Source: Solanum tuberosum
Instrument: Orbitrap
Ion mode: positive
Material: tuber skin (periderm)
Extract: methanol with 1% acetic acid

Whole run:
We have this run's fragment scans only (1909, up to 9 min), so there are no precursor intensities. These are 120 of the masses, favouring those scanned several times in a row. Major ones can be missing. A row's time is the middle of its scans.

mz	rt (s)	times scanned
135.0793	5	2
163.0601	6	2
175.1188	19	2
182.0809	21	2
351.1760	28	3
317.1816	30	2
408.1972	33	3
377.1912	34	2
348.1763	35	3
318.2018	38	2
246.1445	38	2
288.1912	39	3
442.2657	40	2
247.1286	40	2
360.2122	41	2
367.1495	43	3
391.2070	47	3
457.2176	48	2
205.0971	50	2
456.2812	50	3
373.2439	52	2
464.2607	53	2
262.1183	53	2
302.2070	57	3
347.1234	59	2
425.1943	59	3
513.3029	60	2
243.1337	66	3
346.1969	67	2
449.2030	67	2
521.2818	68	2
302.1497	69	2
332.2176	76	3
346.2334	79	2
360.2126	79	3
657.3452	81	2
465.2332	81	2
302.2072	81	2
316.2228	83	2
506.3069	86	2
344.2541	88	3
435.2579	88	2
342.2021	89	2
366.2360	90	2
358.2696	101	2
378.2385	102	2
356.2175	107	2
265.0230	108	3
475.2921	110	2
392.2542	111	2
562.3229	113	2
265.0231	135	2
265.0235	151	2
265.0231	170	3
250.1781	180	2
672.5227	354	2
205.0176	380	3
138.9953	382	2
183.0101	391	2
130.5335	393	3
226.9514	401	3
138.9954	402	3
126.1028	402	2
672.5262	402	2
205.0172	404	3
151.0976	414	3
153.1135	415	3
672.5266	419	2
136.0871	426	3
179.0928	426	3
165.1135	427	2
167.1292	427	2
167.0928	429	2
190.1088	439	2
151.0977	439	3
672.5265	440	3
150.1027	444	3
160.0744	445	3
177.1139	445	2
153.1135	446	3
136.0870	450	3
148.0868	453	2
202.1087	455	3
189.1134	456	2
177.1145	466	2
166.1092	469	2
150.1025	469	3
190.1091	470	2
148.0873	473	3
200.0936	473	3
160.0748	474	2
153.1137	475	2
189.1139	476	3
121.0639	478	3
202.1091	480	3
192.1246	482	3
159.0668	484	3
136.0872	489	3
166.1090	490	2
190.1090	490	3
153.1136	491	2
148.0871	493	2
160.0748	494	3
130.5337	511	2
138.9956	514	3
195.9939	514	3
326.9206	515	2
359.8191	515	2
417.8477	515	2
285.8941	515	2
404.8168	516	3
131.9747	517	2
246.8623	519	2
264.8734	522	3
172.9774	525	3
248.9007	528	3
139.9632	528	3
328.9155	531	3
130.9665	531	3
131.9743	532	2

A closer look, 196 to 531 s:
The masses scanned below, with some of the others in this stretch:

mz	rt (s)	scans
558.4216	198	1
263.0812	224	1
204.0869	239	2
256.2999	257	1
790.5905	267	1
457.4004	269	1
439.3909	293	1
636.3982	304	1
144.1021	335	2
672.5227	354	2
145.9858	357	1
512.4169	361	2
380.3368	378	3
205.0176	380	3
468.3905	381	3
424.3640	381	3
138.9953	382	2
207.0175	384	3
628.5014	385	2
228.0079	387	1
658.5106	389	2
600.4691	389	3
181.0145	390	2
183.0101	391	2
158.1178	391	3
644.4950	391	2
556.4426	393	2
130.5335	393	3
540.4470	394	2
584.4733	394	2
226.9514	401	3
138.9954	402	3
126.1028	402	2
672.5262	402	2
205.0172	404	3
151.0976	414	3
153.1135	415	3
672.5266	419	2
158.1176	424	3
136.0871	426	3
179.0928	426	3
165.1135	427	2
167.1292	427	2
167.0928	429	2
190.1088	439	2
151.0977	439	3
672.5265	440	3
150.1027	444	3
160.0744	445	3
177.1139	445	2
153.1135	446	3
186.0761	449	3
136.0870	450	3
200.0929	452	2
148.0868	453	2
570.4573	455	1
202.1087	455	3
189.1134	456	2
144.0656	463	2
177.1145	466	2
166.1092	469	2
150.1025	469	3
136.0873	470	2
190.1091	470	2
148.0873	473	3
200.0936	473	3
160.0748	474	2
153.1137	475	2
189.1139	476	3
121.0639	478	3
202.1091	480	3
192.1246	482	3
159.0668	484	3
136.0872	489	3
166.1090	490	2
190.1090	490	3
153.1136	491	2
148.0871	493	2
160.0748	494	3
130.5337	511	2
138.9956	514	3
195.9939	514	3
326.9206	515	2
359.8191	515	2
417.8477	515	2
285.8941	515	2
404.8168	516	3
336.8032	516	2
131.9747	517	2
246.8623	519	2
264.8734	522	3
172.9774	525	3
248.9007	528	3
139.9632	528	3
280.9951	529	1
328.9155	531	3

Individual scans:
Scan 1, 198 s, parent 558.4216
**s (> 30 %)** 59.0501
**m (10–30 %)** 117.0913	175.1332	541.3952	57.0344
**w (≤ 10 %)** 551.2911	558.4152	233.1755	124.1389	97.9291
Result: Mass differences fit NH3 to 541.3952. Fragments with one fitting formula: 117.0913 C6H13O2+. No formula scored well. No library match.

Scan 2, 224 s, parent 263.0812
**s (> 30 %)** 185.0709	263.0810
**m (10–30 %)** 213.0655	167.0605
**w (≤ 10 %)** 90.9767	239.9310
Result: Composition C16H11N2O2+; not identified further.

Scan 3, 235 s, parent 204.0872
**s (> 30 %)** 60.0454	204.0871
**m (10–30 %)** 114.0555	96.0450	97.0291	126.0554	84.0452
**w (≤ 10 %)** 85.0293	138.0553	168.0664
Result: Composition C8H14NO5+; not identified further.

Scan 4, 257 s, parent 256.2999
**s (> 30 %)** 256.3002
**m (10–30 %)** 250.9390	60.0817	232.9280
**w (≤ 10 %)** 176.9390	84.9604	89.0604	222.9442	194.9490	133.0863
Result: Composition C17H38N+; not identified further.

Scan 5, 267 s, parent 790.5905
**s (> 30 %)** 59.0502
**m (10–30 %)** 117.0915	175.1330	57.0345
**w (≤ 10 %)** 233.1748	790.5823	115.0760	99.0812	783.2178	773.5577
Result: Fragments with one fitting formula: 117.0915 C6H13O2+, 115.0760 C6H11O2+. No formula scored well. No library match.

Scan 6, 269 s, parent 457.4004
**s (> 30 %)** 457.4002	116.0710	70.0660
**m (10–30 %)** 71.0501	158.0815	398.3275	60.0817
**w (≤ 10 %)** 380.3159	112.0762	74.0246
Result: Ion formula probably C26H53N2O4+. Estimated probability 0.56.
Assigned peaks:
  m/z 60.0817 C3H10N+
  m/z 70.0660 C4H8N+
  m/z 71.0501 C4H7O+
  m/z 74.0246 C2H4NO2+
  m/z 112.0762 C6H10NO+
  m/z 116.0710 C5H10NO2+
  m/z 158.0815 C7H12NO3+
  m/z 380.3159 C23H42NO3+
  m/z 398.3275 C23H44NO4+ loss of C3H9N
  m/z 457.4002 C26H53N2O4+ precursor

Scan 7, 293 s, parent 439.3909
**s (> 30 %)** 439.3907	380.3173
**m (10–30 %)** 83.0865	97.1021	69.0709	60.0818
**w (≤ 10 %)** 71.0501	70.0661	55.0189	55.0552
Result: Mass differences fit C3H9N to 380.3173. No formula scored well. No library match.

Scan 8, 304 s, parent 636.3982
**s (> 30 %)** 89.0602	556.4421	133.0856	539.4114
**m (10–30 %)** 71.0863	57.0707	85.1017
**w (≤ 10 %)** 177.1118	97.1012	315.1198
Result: [M+NH4]+ of C28H58O12S; a weak lead is CCCCCCCCCCCCOCCOCCOCCOCCOCCOCCOCCOCCOS(=O)(=O)O or something close to it. Estimated probability 0.63.
Assigned peaks:
  m/z 57.0707 C4H9+
  m/z 71.0863 C5H11+
  m/z 85.1017 C6H13+
  m/z 89.0602 C4H9O2+
  m/z 97.1012 C7H13+
  m/z 133.0856 C6H13O3+
  m/z 177.1118 C8H17O4+

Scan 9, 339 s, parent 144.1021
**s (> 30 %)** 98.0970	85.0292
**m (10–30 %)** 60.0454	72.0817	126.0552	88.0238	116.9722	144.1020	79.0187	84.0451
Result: Composition C7H14NO2+; not identified further. Estimated probability 0.97. Class: Carboxylic acids and derivatives. This scan alone may not settle the call.
Assigned peaks:
  m/z 60.0454 C2H6NO+ loss of C5H8O
  m/z 72.0817 C4H10N+ loss of C3H4O2
  m/z 79.0187 C5H3O+
  m/z 84.0451 C4H6NO+ loss of C3H8O
  m/z 85.0292 C4H5O2+ loss of C3H9N
  m/z 98.0970 C6H12N+ loss of CH2O2
  m/z 144.1020 C7H14NO2+ precursor

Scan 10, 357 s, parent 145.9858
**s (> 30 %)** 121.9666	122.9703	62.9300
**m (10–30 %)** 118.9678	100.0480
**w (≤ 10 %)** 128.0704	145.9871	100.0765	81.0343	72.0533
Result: Reads as inorganic or metal-containing ion. Estimated probability 0.80.

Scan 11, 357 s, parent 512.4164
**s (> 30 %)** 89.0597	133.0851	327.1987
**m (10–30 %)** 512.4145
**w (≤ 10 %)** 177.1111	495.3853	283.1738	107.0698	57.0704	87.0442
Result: [M+NH4]+ of C26H54O8; a weak lead is Dodecylheptaglycol, CCCCCCCCCCCCOCCOCCOCCOCCOCCOCCOCCO or something close to it. Estimated probability 0.59. Class: Organooxygen compounds. This scan alone may not settle the call.
Assigned peaks:
  m/z 89.0597 C4H9O2+
  m/z 133.0851 C6H13O3+
  m/z 512.4145 C26H58NO8+ precursor

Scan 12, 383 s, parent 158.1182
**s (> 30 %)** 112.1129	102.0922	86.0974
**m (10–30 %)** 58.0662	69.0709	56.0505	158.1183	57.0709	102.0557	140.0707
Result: Mass differences fit CH2O2 to 112.1129, C4H8 to 102.0557. No formula scored well. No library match.

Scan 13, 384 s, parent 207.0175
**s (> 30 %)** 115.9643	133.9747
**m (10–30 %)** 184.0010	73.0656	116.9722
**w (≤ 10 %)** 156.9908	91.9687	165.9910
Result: Reads as inorganic or metal-containing ion. Estimated probability 0.80.

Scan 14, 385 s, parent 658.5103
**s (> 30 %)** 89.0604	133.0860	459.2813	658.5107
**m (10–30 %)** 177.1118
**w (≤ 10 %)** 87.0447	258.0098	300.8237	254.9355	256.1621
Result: C33H72NO11+; most likely C33H68O11 as [M+NH4]+. No structure assigned. Estimated probability 0.77. Class: Organooxygen compounds.
Assigned peaks:
  m/z 87.0447 C4H7O2+
  m/z 89.0604 C4H9O2+
  m/z 133.0860 C6H13O3+
  m/z 177.1118 C8H17O4+
  m/z 459.2813 C20H43O11+
  m/z 658.5107 C33H72NO11+ precursor
Ranked candidates for C33H68O11 [M+NH4]+:
  C13-Alcohol-10-ethoxylate, CCCCCCCCCCCCCOCCOCCOCCOCCOCCOCCOCCOCCOCCOCCO (0.23)
  CCCCCCCCCCCC(C)OCCOCCOCCOCCOCCOCCOCCOCCOCCOCCO (0.20)
  CC(C)CCCCCCCCCCOCCOCCOCCOCCOCCOCCOCCOCCOCCOCCO (0.05)
  none of these (0.52)

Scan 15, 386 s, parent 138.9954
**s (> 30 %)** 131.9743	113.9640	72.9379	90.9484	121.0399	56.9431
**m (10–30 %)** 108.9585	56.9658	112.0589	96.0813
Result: Reads as inorganic or metal-containing ion. Estimated probability 0.80.

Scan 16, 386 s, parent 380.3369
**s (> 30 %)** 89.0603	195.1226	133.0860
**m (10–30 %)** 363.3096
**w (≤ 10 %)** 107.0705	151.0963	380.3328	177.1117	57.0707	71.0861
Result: [M+NH4]+ of C20H42O5; a weak lead is 3,6,9,12-Tetraoxatetracosan-1-ol, CCCCCCCCCCCCOCCOCCOCCOCCO or something close to it. Estimated probability 0.69. Class: Organooxygen compounds.
Assigned peaks:
  m/z 57.0707 C4H9+
  m/z 107.0705 C4H11O3+
  m/z 151.0963 C6H15O4+
  m/z 195.1226 C8H19O5+
  m/z 363.3096 C20H43O5+ loss of NH3
  m/z 380.3328 C20H46NO5+ precursor

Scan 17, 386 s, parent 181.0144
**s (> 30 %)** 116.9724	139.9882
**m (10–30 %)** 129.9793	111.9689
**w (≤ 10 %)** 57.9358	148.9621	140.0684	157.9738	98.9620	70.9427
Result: Reads as inorganic or metal-containing ion. Estimated probability 0.80.

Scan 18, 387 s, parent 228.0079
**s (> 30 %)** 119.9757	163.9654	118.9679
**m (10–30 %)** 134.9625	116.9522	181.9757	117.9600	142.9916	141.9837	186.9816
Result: Reads as inorganic or metal-containing ion. Estimated probability 0.80.

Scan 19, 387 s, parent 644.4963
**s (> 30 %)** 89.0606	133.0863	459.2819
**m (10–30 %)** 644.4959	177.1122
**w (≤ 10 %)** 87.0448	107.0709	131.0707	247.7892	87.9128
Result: C32H70NO11+; most likely C32H66O11 as [M+NH4]+. No structure assigned. Estimated probability 0.89. Class: Organooxygen compounds.
Assigned peaks:
  m/z 87.0448 C4H7O2+
  m/z 89.0606 C4H9O2+
  m/z 107.0709 C4H11O3+
  m/z 131.0707 C6H11O3+
  m/z 133.0863 C6H13O3+
  m/z 177.1122 C8H17O4+
  m/z 459.2819 C20H43O11+
  m/z 644.4959 C32H70NO11+ precursor
Ranked candidates for C32H66O11 [M+NH4]+:
  CCCCCCCCCCCCOCCOCCOCCOCCOCCOCCOCCOCCOCCOCCO (0.37)
  CC(C)CC(C)CC(CC(C)C)OCCOCCOCCOCCOCCOCCOCCOCCOCCOCCO (0.06)
  CCCCCCCCCCC(C)OCCOCCOCCOCCOCCOCCOCCOCCOCCOCCO (in silico) (0.04)
  none of these (0.53)

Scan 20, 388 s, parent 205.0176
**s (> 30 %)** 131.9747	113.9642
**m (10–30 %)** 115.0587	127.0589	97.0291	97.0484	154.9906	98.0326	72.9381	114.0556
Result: Probably not a sample metabolite as such: iron adduct ion, FeC9H11NO+. Estimated probability 0.60.

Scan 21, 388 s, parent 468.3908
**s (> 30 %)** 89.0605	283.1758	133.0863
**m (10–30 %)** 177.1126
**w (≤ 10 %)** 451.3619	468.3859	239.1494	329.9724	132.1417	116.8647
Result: C24H54NO7+; most likely C24H50O7 as [M+NH4]+. No structure assigned. Estimated probability 0.88. Class: Organooxygen compounds.
Assigned peaks:
  m/z 239.1494 C10H23O6+
  m/z 283.1758 C12H27O7+
  m/z 451.3619 C24H51O7+ loss of NH3
  m/z 468.3859 C24H54NO7+ precursor
Ranked candidates for C24H50O7 [M+NH4]+:
  Hexaethylene glycol monododecyl ether, CCCCCCCCCCCCOCCOCCOCCOCCOCCOCCO (0.15)
  CCCCCCCCCCC(C)OCCOCCOCCOCCOCCOCCO (in silico) (0.05)
  CCCCCCCC(CCCC)OCCOCCOCCOCCOCCOCCO (0.04)
  none of these (0.76)

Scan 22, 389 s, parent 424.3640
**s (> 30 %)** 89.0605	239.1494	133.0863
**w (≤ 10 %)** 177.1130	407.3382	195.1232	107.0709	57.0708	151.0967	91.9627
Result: [M+NH4]+ of C22H46O6; probably Laureth-5, CCCCCCCCCCCCOCCOCCOCCOCCOCCO or a near isomer. Estimated probability 0.77. Class: Organooxygen compounds.
Assigned peaks:
  m/z 57.0708 C4H9+
  m/z 107.0709 C4H11O3+
  m/z 195.1232 C8H19O5+
  m/z 239.1494 C10H23O6+
  m/z 407.3382 C22H47O6+ loss of NH3
Ranked candidates for C22H46O6 [M+NH4]+:
  Laureth-5, CCCCCCCCCCCCOCCOCCOCCOCCOCCO (0.49)
  CCCCCCCCCCC(C)OCCOCCOCCOCCOCCO (0.17)
  CCCCCCCCCC(CC)OCCOCCOCCOCCOCCO (0.09)
  CCCCCCCC(CCCC)OCCOCCOCCOCCOCCO (0.04)
  none of these (0.21)

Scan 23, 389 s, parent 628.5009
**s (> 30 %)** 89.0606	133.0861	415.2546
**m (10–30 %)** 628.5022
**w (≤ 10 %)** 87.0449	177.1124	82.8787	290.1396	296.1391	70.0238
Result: [M+NH4]+ of C32H66O10; a weak lead is CCCCCCCCCCCCCCOCCOCCOCCOCCOCCOCCOCCOCCOCCO or something close to it. Estimated probability 0.65. Class: Organooxygen compounds.
Assigned peaks:
  m/z 87.0449 C4H7O2+
  m/z 89.0606 C4H9O2+
  m/z 133.0861 C6H13O3+
  m/z 177.1124 C8H17O4+
  m/z 415.2546 C18H39O10+
  m/z 628.5022 C32H70NO10+ precursor

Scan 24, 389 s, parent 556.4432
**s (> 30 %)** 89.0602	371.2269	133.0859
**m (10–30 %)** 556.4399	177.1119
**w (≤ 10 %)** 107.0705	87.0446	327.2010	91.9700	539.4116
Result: [M+NH4]+ of C28H58O9; probably Octaethylene glycol monododecyl ether, CCCCCCCCCCCCOCCOCCOCCOCCOCCOCCOCCOCCO or a near isomer. Estimated probability 0.74. Class: Organooxygen compounds.
Assigned peaks:
  m/z 89.0602 C4H9O2+
  m/z 107.0705 C4H11O3+
  m/z 133.0859 C6H13O3+
  m/z 177.1119 C8H17O4+
  m/z 371.2269 C16H35O9+
  m/z 556.4399 C28H62NO9+ precursor

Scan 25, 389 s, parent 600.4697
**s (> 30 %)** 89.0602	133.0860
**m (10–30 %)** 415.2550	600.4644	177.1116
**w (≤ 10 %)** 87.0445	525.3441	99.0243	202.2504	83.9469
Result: [M+NH4]+ of C30H62O10; probably Polidocanol, CCCCCCCCCCCCOCCOCCOCCOCCOCCOCCOCCOCCOCCO or a near isomer. Estimated probability 0.85. Class: Organooxygen compounds.
Assigned peaks:
  m/z 87.0445 C4H7O2+
  m/z 89.0602 C4H9O2+
  m/z 133.0860 C6H13O3+
  m/z 177.1116 C8H17O4+
  m/z 415.2550 C18H39O10+
  m/z 600.4644 C30H66NO10+ precursor

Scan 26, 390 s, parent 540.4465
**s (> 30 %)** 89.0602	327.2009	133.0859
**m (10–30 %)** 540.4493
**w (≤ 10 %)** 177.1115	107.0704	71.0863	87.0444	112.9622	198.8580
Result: [M+NH4]+ of C28H58O8; a weak lead is CCCCCCCCCCCCCCOCCOCCOCCOCCOCCOCCOCCO or something close to it. Estimated probability 0.61. Class: Organooxygen compounds.
Assigned peaks:
  m/z 327.2009 C14H31O8+
  m/z 540.4493 C28H62NO8+ precursor

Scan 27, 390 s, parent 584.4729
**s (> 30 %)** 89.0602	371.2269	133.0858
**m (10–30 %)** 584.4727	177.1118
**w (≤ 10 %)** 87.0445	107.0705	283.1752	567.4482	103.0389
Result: [M+NH4]+ of C30H62O9; a weak lead is CCCCCCCCCCCCCCOCCOCCOCCOCCOCCOCCOCCOCCO or something close to it. Estimated probability 0.59. Class: Organooxygen compounds.
Assigned peaks:
  m/z 87.0445 C4H7O2+
  m/z 89.0602 C4H9O2+
  m/z 133.0858 C6H13O3+
  m/z 177.1118 C8H17O4+
  m/z 371.2269 C16H35O9+
  m/z 584.4727 C30H66NO9+ precursor

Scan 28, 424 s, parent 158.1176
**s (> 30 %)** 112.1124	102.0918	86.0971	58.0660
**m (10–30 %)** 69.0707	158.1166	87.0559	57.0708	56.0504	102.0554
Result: C8H16NO2+; most likely C8H15NO2 as [M+H]+. No structure assigned. Estimated probability 0.84.
Assigned peaks:
  m/z 56.0504 C3H6N+
  m/z 57.0708 C4H9+
  m/z 58.0660 C3H8N+
  m/z 69.0707 C5H9+ loss of C3H7NO2
  m/z 86.0971 C5H12N+ loss of C3H4O2
  m/z 102.0554 C4H8NO2+ loss of C4H8
  m/z 102.0918 C5H12NO+ loss of C3H4O
  m/z 112.1124 C7H14N+ loss of CH2O2
  m/z 158.1166 C8H16NO2+ precursor
Ranked candidates for C8H15NO2 [M+H]+:
  2-(ethenylamino)-4-methylpentanoic acid, C=CNC(CC(C)C)C(=O)O (0.12)
  2-methyl-4-(2-methylpropyl)-1,3-oxazolidin-5-one, CC(C)CC1NC(C)OC1=O (0.04)
  none of these (0.84)

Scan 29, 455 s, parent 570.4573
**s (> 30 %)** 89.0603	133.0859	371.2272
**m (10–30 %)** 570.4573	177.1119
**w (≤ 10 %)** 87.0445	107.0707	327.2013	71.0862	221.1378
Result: C29H64NO9+; most likely C29H60O9 as [M+NH4]+. No structure assigned. Estimated probability 0.95. Class: Organooxygen compounds.
Assigned peaks:
  m/z 87.0445 C4H7O2+
  m/z 89.0603 C4H9O2+
  m/z 133.0859 C6H13O3+
  m/z 177.1119 C8H17O4+
  m/z 371.2272 C16H35O9+
  m/z 570.4573 C29H64NO9+ precursor
Ranked candidates for C29H60O9 [M+NH4]+:
  CCCCCCCCCCCC(C)OCCOCCOCCOCCOCCOCCOCCOCCO (0.26)
  CCCCCCCCCCCCCOCCOCCOCCOCCOCCOCCOCCOCCO (0.14)
  CCCCCCCCCCC(CC)OCCOCCOCCOCCOCCOCCOCCOCCO (in silico) (0.04)
  CCCCCCC(CCCCCC)OCCOCCOCCOCCOCCOCCOCCOCCO (in silico) (0.03)
  none of these (0.53)

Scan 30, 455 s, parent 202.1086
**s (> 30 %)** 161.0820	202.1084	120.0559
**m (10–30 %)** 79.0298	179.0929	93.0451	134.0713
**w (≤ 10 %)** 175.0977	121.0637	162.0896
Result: Composition C10H12N5+; not identified further. Estimated probability 0.99.
Assigned peaks:
  m/z 79.0298 C4H3N2+
  m/z 93.0451 C5H5N2+
  m/z 120.0559 C6H6N3+ loss of C4H6N2
  m/z 134.0713 C7H8N3+ loss of C3H4N2
  m/z 161.0820 C8H9N4+ loss of C2H3N
  m/z 175.0977 C9H11N4+ loss of HCN
  m/z 202.1084 C10H12N5+ precursor

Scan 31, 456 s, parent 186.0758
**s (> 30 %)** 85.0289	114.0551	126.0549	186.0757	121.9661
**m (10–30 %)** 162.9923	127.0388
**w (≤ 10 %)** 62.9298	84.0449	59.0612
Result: Composition C8H12NO4+; not identified further. This ion alone may not settle the call. Estimated probability 0.98.
Assigned peaks:
  m/z 84.0449 C4H6NO+
  m/z 85.0289 C4H5O2+
  m/z 114.0551 C5H8NO2+ loss of C3H4O2
  m/z 126.0549 C6H8NO2+ loss of C2H4O2
  m/z 127.0388 C6H7O3+ loss of C2H5NO
  m/z 186.0757 C8H12NO4+ precursor

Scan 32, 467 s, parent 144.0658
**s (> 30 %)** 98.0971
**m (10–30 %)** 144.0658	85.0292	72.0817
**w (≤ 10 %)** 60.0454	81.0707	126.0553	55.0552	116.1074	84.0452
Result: Fragments with one fitting formula: 126.0553 C6H8NO2+. No formula scored well. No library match.

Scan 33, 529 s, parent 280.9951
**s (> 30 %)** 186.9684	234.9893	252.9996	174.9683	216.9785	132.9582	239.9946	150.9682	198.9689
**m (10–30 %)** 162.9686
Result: Reads as inorganic or metal-containing ion. Estimated probability 0.80.

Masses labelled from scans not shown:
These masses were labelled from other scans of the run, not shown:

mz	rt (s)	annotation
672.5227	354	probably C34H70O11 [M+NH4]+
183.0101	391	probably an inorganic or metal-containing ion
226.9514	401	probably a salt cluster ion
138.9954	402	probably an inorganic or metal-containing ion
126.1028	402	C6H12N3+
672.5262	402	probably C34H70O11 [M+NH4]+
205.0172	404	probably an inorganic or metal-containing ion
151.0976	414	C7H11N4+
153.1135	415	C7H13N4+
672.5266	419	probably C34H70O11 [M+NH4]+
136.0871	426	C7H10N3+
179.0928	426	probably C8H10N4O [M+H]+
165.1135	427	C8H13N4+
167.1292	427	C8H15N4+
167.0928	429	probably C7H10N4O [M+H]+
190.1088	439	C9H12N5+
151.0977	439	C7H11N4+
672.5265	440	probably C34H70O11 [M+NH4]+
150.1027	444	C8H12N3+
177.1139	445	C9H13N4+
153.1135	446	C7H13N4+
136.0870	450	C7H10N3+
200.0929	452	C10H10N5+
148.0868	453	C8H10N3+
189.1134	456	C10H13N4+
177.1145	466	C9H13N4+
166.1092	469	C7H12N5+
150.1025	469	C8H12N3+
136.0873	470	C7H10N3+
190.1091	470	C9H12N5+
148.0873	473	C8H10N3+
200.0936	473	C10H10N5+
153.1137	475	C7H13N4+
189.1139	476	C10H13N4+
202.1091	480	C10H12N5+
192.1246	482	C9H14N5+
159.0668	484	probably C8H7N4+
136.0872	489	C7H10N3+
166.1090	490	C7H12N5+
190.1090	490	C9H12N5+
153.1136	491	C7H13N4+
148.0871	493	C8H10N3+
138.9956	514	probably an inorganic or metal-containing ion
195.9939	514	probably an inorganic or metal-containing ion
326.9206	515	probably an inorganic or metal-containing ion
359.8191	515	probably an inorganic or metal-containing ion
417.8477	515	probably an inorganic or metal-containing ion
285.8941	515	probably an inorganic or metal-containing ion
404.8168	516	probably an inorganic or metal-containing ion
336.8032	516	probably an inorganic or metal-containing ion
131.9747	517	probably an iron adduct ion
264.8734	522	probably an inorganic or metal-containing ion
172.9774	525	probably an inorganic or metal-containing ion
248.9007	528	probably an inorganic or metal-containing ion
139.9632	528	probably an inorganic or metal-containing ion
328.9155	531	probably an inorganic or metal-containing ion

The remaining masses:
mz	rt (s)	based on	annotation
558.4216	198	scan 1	unknown
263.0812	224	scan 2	probably C16H11N2O2+
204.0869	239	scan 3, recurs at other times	probably C8H14NO5+ (perhaps background, or a peak's tail)
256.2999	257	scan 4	probably C17H38N+
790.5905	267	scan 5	unknown
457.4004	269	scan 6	tentatively C26H53N2O4+
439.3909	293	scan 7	unknown
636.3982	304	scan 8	tentatively CCCCCCCCCCCCOCCOCCOCCOCCOCCOCCOCCOCCOS(=O)(=O)O or an isomer, C28H58O12S [M+NH4]+, usually a lab contaminant
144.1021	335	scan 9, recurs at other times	probably C7H14NO2+ (perhaps background, or a peak's tail)
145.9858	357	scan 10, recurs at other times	probably an inorganic or metal-containing ion (perhaps background, or a peak's tail)
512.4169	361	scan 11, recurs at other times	tentatively Dodecylheptaglycol or an isomer, C26H54O8 [M+NH4]+, usually a lab contaminant (perhaps background, or a peak's tail)
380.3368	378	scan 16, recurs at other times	tentatively 3,6,9,12-Tetraoxatetracosan-1-ol or an isomer, C20H42O5 [M+NH4]+, usually a lab contaminant (perhaps background, or a peak's tail)
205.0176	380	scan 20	probably an iron adduct ion
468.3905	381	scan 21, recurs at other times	probably C24H50O7 [M+NH4]+ (perhaps background, or a peak's tail)
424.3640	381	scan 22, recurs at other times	likely Laureth-5 or an isomer, C22H46O6 [M+NH4]+, usually a lab contaminant (perhaps background, or a peak's tail)
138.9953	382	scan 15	probably an inorganic or metal-containing ion
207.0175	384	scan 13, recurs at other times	probably an inorganic or metal-containing ion (perhaps background, or a peak's tail)
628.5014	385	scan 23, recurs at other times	tentatively CCCCCCCCCCCCCCOCCOCCOCCOCCOCCOCCOCCOCCOCCO or an isomer, C32H66O10 [M+NH4]+, usually a lab contaminant (perhaps background, or a peak's tail)
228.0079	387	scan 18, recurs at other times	probably an inorganic or metal-containing ion (perhaps background, or a peak's tail)
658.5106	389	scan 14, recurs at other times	probably C33H68O11 [M+NH4]+ (perhaps background, or a peak's tail)
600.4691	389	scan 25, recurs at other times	likely Polidocanol or an isomer, C30H62O10 [M+NH4]+, usually a lab contaminant (perhaps background, or a peak's tail)
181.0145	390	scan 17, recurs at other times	probably an inorganic or metal-containing ion (perhaps background, or a peak's tail)
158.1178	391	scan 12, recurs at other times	unknown (perhaps background, or a peak's tail)
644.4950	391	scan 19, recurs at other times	probably C32H66O11 [M+NH4]+ (perhaps background, or a peak's tail)
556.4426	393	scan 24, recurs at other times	likely Octaethylene glycol monododecyl ether or an isomer, C28H58O9 [M+NH4]+, usually a lab contaminant (perhaps background, or a peak's tail)
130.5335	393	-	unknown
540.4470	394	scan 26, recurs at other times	tentatively CCCCCCCCCCCCCCOCCOCCOCCOCCOCCOCCOCCO or an isomer, C28H58O8 [M+NH4]+, usually a lab contaminant (perhaps background, or a peak's tail)
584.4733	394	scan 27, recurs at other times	tentatively CCCCCCCCCCCCCCOCCOCCOCCOCCOCCOCCOCCOCCO or an isomer, C30H62O9 [M+NH4]+, usually a lab contaminant (perhaps background, or a peak's tail)
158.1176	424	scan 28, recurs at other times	probably C8H15NO2 [M+H]+ (perhaps background, or a peak's tail)
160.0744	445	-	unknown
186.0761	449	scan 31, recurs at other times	probably C8H12NO4+ (perhaps background, or a peak's tail)
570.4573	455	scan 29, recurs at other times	probably C29H60O9 [M+NH4]+ (perhaps background, or a peak's tail)
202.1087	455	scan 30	C10H12N5+
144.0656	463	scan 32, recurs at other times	unknown (perhaps background, or a peak's tail)
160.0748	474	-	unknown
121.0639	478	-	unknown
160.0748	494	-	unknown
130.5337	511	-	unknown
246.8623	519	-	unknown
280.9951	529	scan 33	probably an inorganic or metal-containing ion